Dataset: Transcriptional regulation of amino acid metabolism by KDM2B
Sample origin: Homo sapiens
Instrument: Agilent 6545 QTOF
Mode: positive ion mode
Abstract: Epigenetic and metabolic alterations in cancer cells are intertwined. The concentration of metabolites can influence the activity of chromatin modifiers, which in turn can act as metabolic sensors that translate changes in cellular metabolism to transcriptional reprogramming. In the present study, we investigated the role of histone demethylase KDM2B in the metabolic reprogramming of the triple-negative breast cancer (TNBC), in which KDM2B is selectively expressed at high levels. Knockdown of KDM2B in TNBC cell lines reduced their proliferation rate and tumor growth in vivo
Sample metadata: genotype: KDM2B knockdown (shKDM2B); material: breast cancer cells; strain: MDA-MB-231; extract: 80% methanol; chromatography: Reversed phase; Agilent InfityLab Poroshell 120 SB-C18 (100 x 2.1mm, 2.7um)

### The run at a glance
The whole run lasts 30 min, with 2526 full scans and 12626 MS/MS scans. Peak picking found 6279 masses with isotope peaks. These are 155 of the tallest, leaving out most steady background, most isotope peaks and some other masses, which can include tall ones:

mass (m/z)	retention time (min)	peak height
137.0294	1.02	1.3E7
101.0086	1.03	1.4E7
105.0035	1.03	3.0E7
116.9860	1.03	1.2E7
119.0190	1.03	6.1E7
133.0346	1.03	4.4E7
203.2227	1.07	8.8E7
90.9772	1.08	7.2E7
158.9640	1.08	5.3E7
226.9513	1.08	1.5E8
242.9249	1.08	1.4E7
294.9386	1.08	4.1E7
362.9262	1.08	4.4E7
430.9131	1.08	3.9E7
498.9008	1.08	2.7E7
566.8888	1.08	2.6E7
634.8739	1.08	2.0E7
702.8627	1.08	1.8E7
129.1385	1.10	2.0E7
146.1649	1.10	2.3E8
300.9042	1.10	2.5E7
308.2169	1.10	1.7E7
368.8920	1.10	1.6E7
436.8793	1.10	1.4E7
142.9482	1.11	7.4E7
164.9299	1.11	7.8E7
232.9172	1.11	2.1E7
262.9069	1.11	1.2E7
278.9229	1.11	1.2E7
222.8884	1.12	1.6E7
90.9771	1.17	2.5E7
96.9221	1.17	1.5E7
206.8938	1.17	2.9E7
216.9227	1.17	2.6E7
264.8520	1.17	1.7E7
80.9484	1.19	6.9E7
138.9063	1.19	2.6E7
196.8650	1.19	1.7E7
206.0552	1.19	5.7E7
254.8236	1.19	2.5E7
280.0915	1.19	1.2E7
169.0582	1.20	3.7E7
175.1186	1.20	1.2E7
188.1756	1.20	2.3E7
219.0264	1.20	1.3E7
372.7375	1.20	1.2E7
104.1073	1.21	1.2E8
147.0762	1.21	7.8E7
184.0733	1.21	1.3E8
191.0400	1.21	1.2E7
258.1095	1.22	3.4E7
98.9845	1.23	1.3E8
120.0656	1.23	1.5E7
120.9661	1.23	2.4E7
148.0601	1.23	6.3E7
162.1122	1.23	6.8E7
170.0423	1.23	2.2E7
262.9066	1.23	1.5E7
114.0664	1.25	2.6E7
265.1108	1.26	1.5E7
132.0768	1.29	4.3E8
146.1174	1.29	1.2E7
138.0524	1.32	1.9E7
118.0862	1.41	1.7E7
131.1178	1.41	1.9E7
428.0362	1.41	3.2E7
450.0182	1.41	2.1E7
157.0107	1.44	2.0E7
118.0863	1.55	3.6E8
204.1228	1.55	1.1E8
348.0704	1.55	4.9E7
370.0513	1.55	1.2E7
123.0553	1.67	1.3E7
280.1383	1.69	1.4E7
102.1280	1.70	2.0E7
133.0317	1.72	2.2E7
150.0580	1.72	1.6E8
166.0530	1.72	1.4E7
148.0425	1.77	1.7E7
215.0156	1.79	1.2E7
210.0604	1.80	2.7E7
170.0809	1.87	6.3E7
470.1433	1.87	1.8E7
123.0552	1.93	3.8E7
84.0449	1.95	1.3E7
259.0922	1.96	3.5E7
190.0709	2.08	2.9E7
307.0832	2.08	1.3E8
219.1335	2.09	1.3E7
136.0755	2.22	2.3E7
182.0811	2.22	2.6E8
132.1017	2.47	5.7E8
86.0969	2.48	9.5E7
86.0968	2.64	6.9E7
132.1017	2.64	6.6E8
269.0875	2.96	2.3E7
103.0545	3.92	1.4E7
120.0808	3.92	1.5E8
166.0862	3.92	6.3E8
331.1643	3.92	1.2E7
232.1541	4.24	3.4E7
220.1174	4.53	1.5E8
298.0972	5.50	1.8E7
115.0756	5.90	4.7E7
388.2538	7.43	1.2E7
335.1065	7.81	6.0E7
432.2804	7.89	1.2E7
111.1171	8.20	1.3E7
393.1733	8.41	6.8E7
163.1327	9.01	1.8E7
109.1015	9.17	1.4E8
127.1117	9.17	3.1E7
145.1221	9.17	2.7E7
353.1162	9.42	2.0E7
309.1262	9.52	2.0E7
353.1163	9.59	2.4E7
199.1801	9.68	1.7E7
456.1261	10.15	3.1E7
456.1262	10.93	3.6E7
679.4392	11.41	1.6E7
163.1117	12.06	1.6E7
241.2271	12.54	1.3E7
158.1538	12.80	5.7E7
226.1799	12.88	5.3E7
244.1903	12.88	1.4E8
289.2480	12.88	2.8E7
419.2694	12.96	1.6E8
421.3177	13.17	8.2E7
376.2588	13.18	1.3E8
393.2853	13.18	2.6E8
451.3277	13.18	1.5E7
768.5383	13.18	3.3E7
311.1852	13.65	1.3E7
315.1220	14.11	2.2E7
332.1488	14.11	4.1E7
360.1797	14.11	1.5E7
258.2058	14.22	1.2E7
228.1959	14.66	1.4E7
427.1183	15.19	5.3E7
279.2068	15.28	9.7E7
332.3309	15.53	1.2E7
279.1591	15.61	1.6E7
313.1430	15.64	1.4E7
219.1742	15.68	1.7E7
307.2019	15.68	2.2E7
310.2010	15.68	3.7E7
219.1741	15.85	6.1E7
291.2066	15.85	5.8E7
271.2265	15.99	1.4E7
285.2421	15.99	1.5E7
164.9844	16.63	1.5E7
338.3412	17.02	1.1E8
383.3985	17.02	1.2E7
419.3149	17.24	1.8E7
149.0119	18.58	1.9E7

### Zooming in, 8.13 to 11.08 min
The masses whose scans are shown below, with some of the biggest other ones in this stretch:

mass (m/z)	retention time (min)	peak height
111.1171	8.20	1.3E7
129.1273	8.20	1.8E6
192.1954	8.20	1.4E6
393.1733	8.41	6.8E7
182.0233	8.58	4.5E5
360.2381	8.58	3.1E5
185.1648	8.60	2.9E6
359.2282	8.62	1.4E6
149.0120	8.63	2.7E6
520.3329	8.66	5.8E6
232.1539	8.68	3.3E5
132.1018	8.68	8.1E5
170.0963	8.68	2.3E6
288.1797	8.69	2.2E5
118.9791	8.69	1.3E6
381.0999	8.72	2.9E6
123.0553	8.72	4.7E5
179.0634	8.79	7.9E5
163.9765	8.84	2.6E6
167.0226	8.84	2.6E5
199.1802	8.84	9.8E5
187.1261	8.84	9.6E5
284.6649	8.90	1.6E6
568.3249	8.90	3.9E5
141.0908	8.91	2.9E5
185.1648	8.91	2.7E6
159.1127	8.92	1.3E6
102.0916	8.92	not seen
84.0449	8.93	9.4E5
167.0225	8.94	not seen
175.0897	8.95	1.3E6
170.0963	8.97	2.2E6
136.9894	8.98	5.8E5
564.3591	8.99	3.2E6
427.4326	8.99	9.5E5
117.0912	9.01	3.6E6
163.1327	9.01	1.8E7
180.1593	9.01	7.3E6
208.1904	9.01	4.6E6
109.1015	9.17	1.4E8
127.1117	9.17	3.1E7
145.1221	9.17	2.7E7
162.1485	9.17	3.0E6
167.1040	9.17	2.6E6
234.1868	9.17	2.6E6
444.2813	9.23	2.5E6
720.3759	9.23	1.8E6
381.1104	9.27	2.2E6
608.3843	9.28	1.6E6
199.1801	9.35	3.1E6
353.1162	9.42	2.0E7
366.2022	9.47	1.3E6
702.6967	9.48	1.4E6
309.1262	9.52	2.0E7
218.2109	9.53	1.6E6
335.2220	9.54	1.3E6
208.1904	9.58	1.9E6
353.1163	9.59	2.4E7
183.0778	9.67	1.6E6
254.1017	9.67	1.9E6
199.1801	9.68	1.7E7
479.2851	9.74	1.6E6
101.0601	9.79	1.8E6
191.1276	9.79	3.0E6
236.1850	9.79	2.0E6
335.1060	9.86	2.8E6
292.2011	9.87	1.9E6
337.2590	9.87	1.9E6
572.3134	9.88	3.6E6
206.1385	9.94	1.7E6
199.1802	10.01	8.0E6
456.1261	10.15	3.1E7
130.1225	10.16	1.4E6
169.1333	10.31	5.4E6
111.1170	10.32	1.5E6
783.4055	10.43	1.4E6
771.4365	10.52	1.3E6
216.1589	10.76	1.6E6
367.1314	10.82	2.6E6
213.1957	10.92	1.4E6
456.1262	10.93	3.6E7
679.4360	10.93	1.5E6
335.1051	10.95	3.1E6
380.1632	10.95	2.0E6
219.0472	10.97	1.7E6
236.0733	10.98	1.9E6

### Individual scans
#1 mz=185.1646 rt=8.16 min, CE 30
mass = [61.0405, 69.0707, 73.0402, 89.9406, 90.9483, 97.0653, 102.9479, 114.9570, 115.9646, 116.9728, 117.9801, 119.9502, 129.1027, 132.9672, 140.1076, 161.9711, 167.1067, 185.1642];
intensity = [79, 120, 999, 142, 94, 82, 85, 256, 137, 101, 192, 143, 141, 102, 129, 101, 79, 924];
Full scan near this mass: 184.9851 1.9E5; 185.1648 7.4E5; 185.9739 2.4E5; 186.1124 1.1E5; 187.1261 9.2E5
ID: Tentative composition C10H21N2O+.
Annotated peaks:
  69.0707 = C5H9+
  73.0402 = C2H5N2O+
  97.0653 = C6H9O+ loss of C4H12N2
  129.1027 = C6H13N2O+ loss of C4H8
  140.1076 = C8H14NO+ loss of C2H7N
  185.1642 = C10H21N2O+ (precursor)

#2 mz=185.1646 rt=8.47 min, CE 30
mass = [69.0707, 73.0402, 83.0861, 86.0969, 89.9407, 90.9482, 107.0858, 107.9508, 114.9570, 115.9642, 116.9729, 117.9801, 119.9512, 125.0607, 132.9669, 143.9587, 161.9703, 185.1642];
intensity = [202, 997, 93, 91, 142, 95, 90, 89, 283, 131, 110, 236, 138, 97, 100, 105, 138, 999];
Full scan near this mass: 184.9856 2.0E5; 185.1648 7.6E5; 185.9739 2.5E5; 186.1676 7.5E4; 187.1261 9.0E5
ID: Tentative composition C10H21N2O+.

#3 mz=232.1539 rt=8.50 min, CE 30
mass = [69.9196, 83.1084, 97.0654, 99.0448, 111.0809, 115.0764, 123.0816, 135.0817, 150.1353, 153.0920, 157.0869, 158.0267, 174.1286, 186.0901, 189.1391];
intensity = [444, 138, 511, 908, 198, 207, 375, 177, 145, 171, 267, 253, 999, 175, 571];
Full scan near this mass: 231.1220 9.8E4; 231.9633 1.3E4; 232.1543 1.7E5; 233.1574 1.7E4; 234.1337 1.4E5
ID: Ion C11H22NO4+, likely [M+NH4]+ of C11H18O4; structure open.
Annotated peaks:
  97.0654 = C6H9O+
  99.0448 = C5H7O2+
  111.0809 = C7H11O+
  115.0764 = C6H11O2+
  123.0816 = C8H11O+
  135.0817 = C9H11O+
  153.0920 = C9H13O2+
  157.0869 = C8H13O3+ loss of C3H9NO

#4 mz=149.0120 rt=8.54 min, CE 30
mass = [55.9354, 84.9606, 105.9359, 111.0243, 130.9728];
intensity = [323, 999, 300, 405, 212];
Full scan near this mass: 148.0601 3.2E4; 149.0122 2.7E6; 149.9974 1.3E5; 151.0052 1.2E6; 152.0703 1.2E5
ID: Reads as inorganic or metal-containing ion.

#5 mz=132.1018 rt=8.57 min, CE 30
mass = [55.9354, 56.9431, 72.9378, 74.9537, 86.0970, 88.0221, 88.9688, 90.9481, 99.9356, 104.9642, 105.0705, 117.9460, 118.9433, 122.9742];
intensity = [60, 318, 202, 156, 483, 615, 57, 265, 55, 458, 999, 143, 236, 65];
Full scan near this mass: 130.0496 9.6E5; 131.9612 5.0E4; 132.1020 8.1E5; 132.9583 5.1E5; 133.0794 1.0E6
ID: Ion formula C6H14NO2+; adduct and structure open. Much of the strong signal is not assigned to this ion.

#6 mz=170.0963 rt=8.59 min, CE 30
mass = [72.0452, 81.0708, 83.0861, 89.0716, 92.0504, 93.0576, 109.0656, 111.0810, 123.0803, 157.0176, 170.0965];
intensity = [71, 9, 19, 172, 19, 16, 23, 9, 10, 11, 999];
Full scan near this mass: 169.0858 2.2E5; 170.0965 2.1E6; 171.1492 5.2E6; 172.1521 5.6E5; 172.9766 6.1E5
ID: Ion formula C12H12N+; adduct and structure open.

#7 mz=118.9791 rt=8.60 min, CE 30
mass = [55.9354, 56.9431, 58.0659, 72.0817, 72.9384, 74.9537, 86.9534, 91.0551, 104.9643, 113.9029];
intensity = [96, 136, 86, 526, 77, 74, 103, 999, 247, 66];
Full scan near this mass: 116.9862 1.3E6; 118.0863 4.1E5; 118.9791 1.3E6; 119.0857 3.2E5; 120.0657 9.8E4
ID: Reads as inorganic or metal-containing ion. This scan alone may not settle the call.

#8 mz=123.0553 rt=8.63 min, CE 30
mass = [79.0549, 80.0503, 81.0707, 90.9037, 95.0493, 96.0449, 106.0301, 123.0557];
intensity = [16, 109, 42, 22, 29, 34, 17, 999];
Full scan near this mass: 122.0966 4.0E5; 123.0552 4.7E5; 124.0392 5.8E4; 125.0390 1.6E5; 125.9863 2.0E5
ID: [M+H]+ of C6H6N2O; probably Nicotinamide, NC(=O)c1cccnc1 or a near isomer. Likely class: Pyridines and derivatives.
Annotated peaks:
  80.0503 = C5H6N+ loss of HNCO
  96.0449 = C5H6NO+ loss of HCN
  106.0301 = C6H4NO+ loss of NH3
  123.0557 = C6H7N2O+ (precursor)
Ranked candidates for C6H6N2O [M+H]+:
  Nicotinamide, NC(=O)c1cccnc1: 44%
  Isonicotinamide, NC(=O)c1ccncc1: 5%
  something else: 51%

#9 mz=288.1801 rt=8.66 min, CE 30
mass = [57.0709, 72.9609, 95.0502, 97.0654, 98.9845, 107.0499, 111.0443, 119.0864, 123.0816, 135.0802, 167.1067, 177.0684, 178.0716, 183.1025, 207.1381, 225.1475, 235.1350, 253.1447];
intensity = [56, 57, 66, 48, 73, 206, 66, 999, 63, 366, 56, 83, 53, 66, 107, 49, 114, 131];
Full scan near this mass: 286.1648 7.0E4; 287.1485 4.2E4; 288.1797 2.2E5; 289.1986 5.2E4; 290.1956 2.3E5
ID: Ion C14H26NO5+, likely [M+NH4]+ of C14H22O5; structure open.
Annotated peaks:
  57.0709 = C4H9+
  95.0502 = C6H7O+
  97.0654 = C6H9O+
  107.0499 = C7H7O+
  111.0443 = C6H7O2+
  119.0864 = C9H11+
  123.0816 = C8H11O+
  135.0802 = C9H11O+
  167.1067 = C10H15O2+
  178.0716 = C6H12NO5+
  183.1025 = C10H15O3+
  207.1381 = C13H19O2+
  253.1447 = C14H21O4+ loss of H2O + NH3

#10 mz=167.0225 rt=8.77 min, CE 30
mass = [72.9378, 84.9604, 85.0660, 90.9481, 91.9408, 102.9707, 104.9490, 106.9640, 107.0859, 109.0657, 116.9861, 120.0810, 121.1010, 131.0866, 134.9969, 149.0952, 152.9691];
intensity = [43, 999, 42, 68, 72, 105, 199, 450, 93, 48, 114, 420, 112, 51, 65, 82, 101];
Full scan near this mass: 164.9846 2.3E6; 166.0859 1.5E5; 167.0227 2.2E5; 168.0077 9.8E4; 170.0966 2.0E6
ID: Reads as inorganic or metal-containing ion.

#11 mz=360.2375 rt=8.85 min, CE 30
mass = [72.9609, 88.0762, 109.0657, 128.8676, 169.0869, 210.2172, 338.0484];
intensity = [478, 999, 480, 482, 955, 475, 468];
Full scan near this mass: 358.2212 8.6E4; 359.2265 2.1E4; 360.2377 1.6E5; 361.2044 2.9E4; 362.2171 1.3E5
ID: Tentative composition C18H34NO6+.
Annotated peaks:
  88.0762 = C4H10NO+
  109.0657 = C7H9O+
  169.0869 = C9H13O3+

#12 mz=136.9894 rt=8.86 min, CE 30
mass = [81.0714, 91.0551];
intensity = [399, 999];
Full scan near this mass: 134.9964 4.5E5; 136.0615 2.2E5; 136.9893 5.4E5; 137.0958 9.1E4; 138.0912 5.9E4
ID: Likely iron adduct ion: FeC2H9O3+. This scan alone may not settle the call.

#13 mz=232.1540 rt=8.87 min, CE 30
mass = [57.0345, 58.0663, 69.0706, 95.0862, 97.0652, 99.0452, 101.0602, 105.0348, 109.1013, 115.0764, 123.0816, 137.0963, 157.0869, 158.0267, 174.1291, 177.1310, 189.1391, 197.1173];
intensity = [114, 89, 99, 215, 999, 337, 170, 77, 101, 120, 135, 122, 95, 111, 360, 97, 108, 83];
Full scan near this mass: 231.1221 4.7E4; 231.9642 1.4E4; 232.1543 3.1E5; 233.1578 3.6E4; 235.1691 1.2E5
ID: Ion C11H22NO4+, likely [M+NH4]+ of C11H18O4; structure open.
Annotated peaks:
  57.0345 = C3H5O+
  69.0706 = C5H9+
  95.0862 = C7H11+
  97.0652 = C6H9O+
  99.0452 = C5H7O2+
  101.0602 = C5H9O2+
  105.0348 = C7H5O+
  109.1013 = C8H13+
  115.0764 = C6H11O2+
  123.0816 = C8H11O+
  137.0963 = C9H13O+
  157.0869 = C8H13O3+ loss of C3H9NO
  197.1173 = C11H17O3+ loss of H2O + NH3

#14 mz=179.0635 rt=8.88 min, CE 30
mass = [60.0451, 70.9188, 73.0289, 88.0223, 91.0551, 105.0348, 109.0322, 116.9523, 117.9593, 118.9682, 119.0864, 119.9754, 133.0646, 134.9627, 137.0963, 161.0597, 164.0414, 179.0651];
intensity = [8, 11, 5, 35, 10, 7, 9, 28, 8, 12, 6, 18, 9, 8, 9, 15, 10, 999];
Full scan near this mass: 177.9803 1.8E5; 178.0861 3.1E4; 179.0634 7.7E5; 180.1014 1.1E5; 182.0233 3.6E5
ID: Reads as inorganic or metal-containing ion. This scan alone may not settle the call.

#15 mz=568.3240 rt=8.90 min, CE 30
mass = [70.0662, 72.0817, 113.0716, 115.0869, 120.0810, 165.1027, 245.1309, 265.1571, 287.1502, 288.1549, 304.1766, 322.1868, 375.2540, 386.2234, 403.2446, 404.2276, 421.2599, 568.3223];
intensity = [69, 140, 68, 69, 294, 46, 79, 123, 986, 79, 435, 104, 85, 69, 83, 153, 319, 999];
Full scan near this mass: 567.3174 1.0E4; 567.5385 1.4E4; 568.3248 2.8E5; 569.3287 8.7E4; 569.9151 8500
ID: Low-mass fragments fit 120.0810 C8H10N+, 115.0869 C5H11N2O+, 113.0716 C5H9N2O+. Formula: undetermined. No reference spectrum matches.

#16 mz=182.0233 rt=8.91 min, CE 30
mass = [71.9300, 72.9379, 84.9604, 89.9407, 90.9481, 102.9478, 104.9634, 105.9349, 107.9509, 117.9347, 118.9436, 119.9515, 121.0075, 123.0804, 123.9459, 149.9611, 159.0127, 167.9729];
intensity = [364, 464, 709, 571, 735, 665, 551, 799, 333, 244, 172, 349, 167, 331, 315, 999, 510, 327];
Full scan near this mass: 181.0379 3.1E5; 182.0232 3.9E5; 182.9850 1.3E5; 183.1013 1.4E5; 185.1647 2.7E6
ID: Reads as inorganic or metal-containing ion.

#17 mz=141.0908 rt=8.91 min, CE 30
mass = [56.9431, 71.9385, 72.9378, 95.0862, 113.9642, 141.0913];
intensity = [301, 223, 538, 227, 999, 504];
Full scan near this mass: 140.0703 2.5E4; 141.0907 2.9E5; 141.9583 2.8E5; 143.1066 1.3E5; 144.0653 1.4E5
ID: Tentative composition C8H13O2+. Much of the strong signal is not assigned to this ion.

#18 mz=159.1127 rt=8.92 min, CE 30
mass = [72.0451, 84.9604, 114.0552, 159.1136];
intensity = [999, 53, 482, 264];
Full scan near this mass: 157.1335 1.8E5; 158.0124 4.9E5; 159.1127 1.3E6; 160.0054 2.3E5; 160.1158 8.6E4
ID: [M+H]+ of C7H14N2O2; best candidate, uncertain: N,N-dimethylmorpholine-4-carboxamide, CN(C)C(=O)N1CCOCC1.
Annotated peaks:
  72.0451 = C3H6NO+ loss of C4H9NO
  114.0552 = C5H8NO2+ loss of C2H7N
  159.1136 = C7H15N2O2+ (precursor)
Ranked candidates for C7H14N2O2 [M+H]+:
  N,N-dimethylmorpholine-4-carboxamide, CN(C)C(=O)N1CCOCC1: 55%
  something else: 45%

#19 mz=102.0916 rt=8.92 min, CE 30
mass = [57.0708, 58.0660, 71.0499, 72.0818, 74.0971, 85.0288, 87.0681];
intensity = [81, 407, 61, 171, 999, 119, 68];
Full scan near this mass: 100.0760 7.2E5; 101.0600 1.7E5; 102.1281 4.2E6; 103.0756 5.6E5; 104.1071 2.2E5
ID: Ion formula C5H12NO+; adduct and structure open.
Annotated peaks:
  57.0708 = C4H9+ loss of CH3NO
  58.0660 = C3H8N+ loss of C2H4O
  71.0499 = C4H7O+ loss of CH5N
  72.0818 = C4H10N+ loss of CH2O
  74.0971 = C4H12N+ loss of CO

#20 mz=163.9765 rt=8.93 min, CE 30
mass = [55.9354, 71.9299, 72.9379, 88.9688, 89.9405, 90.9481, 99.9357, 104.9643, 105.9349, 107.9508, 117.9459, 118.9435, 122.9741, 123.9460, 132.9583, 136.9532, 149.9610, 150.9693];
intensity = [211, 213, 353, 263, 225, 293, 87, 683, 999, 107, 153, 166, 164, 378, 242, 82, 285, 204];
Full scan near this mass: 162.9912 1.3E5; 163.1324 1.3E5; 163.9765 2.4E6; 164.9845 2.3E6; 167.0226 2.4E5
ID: Reads as inorganic or metal-containing ion.

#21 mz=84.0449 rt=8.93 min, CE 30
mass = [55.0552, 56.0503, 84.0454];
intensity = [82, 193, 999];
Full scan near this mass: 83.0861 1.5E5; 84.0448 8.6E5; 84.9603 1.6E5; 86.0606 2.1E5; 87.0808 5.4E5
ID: Losses from the precursor: CO to 56.0503. Low-mass fragments fit 56.0503 C3H6N+. Formula: undetermined. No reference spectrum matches.

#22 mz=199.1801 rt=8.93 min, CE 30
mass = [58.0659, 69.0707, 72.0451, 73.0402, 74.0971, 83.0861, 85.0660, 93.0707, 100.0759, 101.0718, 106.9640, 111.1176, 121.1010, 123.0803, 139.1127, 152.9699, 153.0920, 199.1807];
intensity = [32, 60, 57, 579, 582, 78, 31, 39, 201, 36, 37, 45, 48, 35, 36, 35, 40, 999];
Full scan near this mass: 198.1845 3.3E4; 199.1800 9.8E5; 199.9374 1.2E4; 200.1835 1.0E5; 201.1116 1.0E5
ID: Ion C11H23N2O+, likely [M+H]+ of C11H22N2O; structure open.
Annotated peaks:
  58.0659 = C3H8N+
  69.0707 = C5H9+
  72.0451 = C3H6NO+
  73.0402 = C2H5N2O+
  74.0971 = C4H12N+
  83.0861 = C6H11+
  85.0660 = C5H9O+
  93.0707 = C7H9+
  100.0759 = C5H10NO+ loss of C6H13N
  101.0718 = C4H9N2O+ loss of C7H14
  111.1176 = C8H15+ loss of C3H8N2O
  121.1010 = C9H13+
  139.1127 = C9H15O+ loss of C2H8N2
  199.1807 = C11H23N2O+ (precursor)
Ranked candidates for C11H22N2O [M+H]+:
  3-cyclohexyl-1,1-diethylurea, CCN(CC)C(=O)NC1CCCCC1: 10%
  something else: 90%

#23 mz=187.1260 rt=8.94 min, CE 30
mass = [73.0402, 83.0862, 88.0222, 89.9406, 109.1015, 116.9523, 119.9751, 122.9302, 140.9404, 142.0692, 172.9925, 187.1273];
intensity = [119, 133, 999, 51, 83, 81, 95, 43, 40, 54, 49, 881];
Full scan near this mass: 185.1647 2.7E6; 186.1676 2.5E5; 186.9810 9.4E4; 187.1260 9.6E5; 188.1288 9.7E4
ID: Tentative composition C9H19N2S+.
Annotated peaks:
  83.0862 = C6H11+
  88.0222 = C3H6NS+ loss of C6H13N
  109.1015 = C8H13+ loss of CH6N2S
  142.0692 = C7H12NS+ loss of C2H7N
  187.1273 = C9H19N2S+ (precursor)

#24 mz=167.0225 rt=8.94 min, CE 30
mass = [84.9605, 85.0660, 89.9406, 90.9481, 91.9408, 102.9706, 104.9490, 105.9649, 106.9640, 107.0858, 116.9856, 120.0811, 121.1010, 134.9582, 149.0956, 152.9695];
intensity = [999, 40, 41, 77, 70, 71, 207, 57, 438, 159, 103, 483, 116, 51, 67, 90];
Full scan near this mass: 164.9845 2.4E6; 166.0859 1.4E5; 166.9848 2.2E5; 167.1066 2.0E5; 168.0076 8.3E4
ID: Reads as inorganic or metal-containing ion.

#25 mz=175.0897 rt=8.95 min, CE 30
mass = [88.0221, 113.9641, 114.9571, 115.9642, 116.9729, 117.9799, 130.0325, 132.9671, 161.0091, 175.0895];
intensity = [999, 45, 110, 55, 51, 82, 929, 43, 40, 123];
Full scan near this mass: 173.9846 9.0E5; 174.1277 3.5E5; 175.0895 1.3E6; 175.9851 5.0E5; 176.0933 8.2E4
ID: Ion C7H15N2OS+, likely [M+H]+ of C7H14N2OS; structure open.
Annotated peaks:
  88.0221 = C3H6NS+ loss of C4H9NO
  130.0325 = C5H8NOS+ loss of C2H7N
  175.0895 = C7H15N2OS+ (precursor)
Ranked candidates for C7H14N2OS [M+H]+:
  N,N-dimethylmorpholine-4-carbothioamide, CN(C)C(=S)N1CCOCC1: 37%
  something else: 63%

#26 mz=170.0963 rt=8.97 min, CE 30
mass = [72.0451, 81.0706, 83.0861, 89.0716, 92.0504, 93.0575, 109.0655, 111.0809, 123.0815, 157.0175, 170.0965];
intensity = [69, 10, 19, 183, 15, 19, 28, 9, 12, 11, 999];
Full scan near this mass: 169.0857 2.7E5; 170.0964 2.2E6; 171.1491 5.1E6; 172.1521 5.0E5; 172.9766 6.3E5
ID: Ion formula C12H12N+; adduct and structure open.

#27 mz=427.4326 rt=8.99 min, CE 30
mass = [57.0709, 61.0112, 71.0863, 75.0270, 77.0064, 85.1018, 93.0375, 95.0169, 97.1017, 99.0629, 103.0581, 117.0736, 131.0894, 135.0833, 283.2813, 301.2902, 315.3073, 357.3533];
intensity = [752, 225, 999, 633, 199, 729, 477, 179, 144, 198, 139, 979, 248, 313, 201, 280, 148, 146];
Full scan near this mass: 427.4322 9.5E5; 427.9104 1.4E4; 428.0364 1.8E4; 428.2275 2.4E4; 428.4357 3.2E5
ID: Low-mass fragments fit 97.1017 C7H13+, 85.1018 C6H13+, 71.0863 C5H11+. Formula: undetermined. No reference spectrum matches.

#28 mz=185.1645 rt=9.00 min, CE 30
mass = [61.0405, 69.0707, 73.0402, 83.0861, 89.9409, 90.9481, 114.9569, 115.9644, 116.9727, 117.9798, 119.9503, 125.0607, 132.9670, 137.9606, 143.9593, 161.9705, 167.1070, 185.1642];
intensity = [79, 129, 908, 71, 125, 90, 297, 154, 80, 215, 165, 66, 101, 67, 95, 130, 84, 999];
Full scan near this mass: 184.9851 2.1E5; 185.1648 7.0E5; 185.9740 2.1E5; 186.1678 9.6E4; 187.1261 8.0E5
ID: Tentative composition C10H21N2O+.

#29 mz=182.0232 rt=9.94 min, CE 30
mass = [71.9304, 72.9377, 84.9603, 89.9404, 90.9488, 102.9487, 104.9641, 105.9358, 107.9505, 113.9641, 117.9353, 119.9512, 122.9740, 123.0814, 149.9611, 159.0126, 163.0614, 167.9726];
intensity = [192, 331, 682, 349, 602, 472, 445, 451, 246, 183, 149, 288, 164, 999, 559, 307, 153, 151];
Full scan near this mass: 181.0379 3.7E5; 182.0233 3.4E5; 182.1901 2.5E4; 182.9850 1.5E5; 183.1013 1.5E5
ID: Reads as inorganic or metal-containing ion.

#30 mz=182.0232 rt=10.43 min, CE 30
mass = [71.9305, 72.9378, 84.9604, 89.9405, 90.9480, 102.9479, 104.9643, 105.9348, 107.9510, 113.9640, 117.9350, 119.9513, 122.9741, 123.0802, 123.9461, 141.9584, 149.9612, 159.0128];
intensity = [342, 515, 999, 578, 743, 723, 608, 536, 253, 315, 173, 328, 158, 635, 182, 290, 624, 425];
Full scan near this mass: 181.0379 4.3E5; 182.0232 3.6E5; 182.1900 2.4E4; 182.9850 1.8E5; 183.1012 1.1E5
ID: Reads as inorganic or metal-containing ion.

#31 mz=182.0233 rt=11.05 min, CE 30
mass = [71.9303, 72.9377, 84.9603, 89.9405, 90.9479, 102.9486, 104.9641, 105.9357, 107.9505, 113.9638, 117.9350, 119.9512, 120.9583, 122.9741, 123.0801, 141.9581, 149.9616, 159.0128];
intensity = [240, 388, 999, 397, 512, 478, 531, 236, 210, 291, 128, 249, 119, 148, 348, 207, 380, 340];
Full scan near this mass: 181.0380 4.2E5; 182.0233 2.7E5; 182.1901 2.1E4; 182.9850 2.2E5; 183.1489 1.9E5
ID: Reads as inorganic or metal-containing ion.

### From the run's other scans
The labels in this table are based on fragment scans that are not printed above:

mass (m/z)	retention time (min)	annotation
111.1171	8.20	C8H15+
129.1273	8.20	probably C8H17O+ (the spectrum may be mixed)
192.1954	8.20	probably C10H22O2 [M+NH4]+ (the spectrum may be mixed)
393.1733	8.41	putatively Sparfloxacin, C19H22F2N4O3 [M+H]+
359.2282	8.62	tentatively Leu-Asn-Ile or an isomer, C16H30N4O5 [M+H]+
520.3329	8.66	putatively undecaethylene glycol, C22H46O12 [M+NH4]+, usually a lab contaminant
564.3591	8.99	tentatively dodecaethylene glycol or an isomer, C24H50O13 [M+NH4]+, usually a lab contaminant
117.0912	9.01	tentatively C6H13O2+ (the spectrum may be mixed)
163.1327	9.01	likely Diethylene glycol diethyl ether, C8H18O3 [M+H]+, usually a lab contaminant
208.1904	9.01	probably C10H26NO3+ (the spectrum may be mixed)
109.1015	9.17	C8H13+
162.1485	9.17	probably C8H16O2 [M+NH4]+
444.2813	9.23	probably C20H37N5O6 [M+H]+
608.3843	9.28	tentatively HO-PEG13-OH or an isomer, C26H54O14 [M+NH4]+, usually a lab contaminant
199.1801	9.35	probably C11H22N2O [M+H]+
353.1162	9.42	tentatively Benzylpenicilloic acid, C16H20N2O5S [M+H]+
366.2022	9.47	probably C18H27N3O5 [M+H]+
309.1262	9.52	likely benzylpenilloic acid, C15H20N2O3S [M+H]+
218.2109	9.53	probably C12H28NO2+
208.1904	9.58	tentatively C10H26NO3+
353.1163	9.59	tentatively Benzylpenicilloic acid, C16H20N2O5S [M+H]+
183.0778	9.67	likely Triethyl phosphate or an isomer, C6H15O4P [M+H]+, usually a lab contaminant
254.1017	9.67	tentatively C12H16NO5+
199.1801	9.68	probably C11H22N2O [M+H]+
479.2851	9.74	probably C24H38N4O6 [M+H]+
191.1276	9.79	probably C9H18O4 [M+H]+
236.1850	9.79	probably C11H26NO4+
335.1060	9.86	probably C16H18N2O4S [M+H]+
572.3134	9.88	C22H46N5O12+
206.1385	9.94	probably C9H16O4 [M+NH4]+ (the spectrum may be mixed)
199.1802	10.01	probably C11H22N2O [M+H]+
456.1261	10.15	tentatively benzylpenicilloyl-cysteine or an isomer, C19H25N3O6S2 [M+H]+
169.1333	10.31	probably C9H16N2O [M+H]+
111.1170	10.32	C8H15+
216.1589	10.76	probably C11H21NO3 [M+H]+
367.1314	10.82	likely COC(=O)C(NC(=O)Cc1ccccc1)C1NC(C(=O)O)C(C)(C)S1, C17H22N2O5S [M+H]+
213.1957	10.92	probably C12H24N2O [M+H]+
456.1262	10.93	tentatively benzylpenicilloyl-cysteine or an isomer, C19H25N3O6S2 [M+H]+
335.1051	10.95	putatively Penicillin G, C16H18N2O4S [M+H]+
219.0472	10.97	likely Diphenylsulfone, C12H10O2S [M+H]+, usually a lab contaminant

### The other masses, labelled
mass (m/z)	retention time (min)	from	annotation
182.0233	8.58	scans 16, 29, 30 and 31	probably an inorganic or metal-containing ion
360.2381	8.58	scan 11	tentatively C18H34NO6+
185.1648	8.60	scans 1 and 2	tentatively C10H21N2O+
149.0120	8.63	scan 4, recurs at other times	probably an inorganic or metal-containing ion (perhaps background, or a peak's tail)
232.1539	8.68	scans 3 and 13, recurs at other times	probably C11H18O4 [M+NH4]+ (perhaps background, or a peak's tail)
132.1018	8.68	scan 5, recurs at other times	probably C6H14NO2+ (the spectrum may be mixed) (perhaps background, or a peak's tail)
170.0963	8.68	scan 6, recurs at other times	probably C12H12N+ (perhaps background, or a peak's tail)
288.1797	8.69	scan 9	probably C14H22O5 [M+NH4]+
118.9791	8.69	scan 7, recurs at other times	probably an inorganic or metal-containing ion (perhaps background, or a peak's tail)
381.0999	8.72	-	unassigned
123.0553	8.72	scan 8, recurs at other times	likely Nicotinamide or an isomer, C6H6N2O [M+H]+ (perhaps background, or a peak's tail)
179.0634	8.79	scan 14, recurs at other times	probably an inorganic or metal-containing ion (perhaps background, or a peak's tail)
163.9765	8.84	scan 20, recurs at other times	probably an inorganic or metal-containing ion (perhaps background, or a peak's tail)
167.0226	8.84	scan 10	probably an inorganic or metal-containing ion
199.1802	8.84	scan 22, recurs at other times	probably C11H22N2O [M+H]+ (perhaps background, or a peak's tail)
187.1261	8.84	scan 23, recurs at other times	tentatively C9H19N2S+ (perhaps background, or a peak's tail)
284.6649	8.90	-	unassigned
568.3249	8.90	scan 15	unassigned
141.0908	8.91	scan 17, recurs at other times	tentatively C8H13O2+ (the spectrum may be mixed) (perhaps background, or a peak's tail)
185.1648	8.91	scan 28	tentatively C10H21N2O+
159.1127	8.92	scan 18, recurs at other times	tentatively N,N-dimethylmorpholine-4-carboxamide, C7H14N2O2 [M+H]+ (perhaps background, or a peak's tail)
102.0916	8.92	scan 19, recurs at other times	C5H12NO+ (not in the survey scan, so doubtful) (perhaps background, or a peak's tail)
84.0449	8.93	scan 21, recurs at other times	unassigned (perhaps background, or a peak's tail)
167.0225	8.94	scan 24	probably an inorganic or metal-containing ion (not in the survey scan, so doubtful)
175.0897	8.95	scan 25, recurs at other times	probably C7H14N2OS [M+H]+ (perhaps background, or a peak's tail)
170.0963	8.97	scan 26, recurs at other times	probably C12H12N+ (perhaps background, or a peak's tail)
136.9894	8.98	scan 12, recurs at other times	probably an iron adduct ion (perhaps background, or a peak's tail)
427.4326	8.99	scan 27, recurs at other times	unassigned (perhaps background, or a peak's tail)
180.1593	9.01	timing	probably [M+NH4]+ of the molecule that gives 163.1327 (likely Diethylene glycol diethyl ether), usually a lab contaminant
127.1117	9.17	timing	probably [M+H-H2O]+ of the molecule that gives 162.1485 (C8H16O2)
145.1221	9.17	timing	probably [M+H]+ of the molecule that gives 162.1485 (C8H16O2)
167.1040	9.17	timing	probably [M+Na]+ of the molecule that gives 162.1485 (C8H16O2)
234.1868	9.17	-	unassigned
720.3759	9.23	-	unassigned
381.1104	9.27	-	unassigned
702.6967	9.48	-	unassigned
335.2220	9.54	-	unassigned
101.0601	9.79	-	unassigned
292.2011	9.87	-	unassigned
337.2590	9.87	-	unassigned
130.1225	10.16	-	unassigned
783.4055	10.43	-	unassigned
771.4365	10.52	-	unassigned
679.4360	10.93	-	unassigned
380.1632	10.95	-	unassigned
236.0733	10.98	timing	probably [M+NH4]+ of the molecule that gives 219.0472 (likely Diphenylsulfone), usually a lab contaminant

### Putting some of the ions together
- At 9.01 min, 2 masses probably come from one molecule, likely Diethylene glycol diethyl ether (C8H18O3), usually a lab contaminant: 163.1327 [M+H]+ and 180.1593 [M+NH4]+.
- At 9.17 min, 4 masses probably come from one molecule, C8H16O2: 162.1485 [M+NH4]+, 145.1221 [M+H]+, 167.1040 [M+Na]+ and 127.1117 [M+H-H2O]+.
- At 10.97 min, 2 masses probably come from one molecule, likely Diphenylsulfone (C12H10O2S), usually a lab contaminant: 219.0472 [M+H]+ and 236.0733 [M+NH4]+.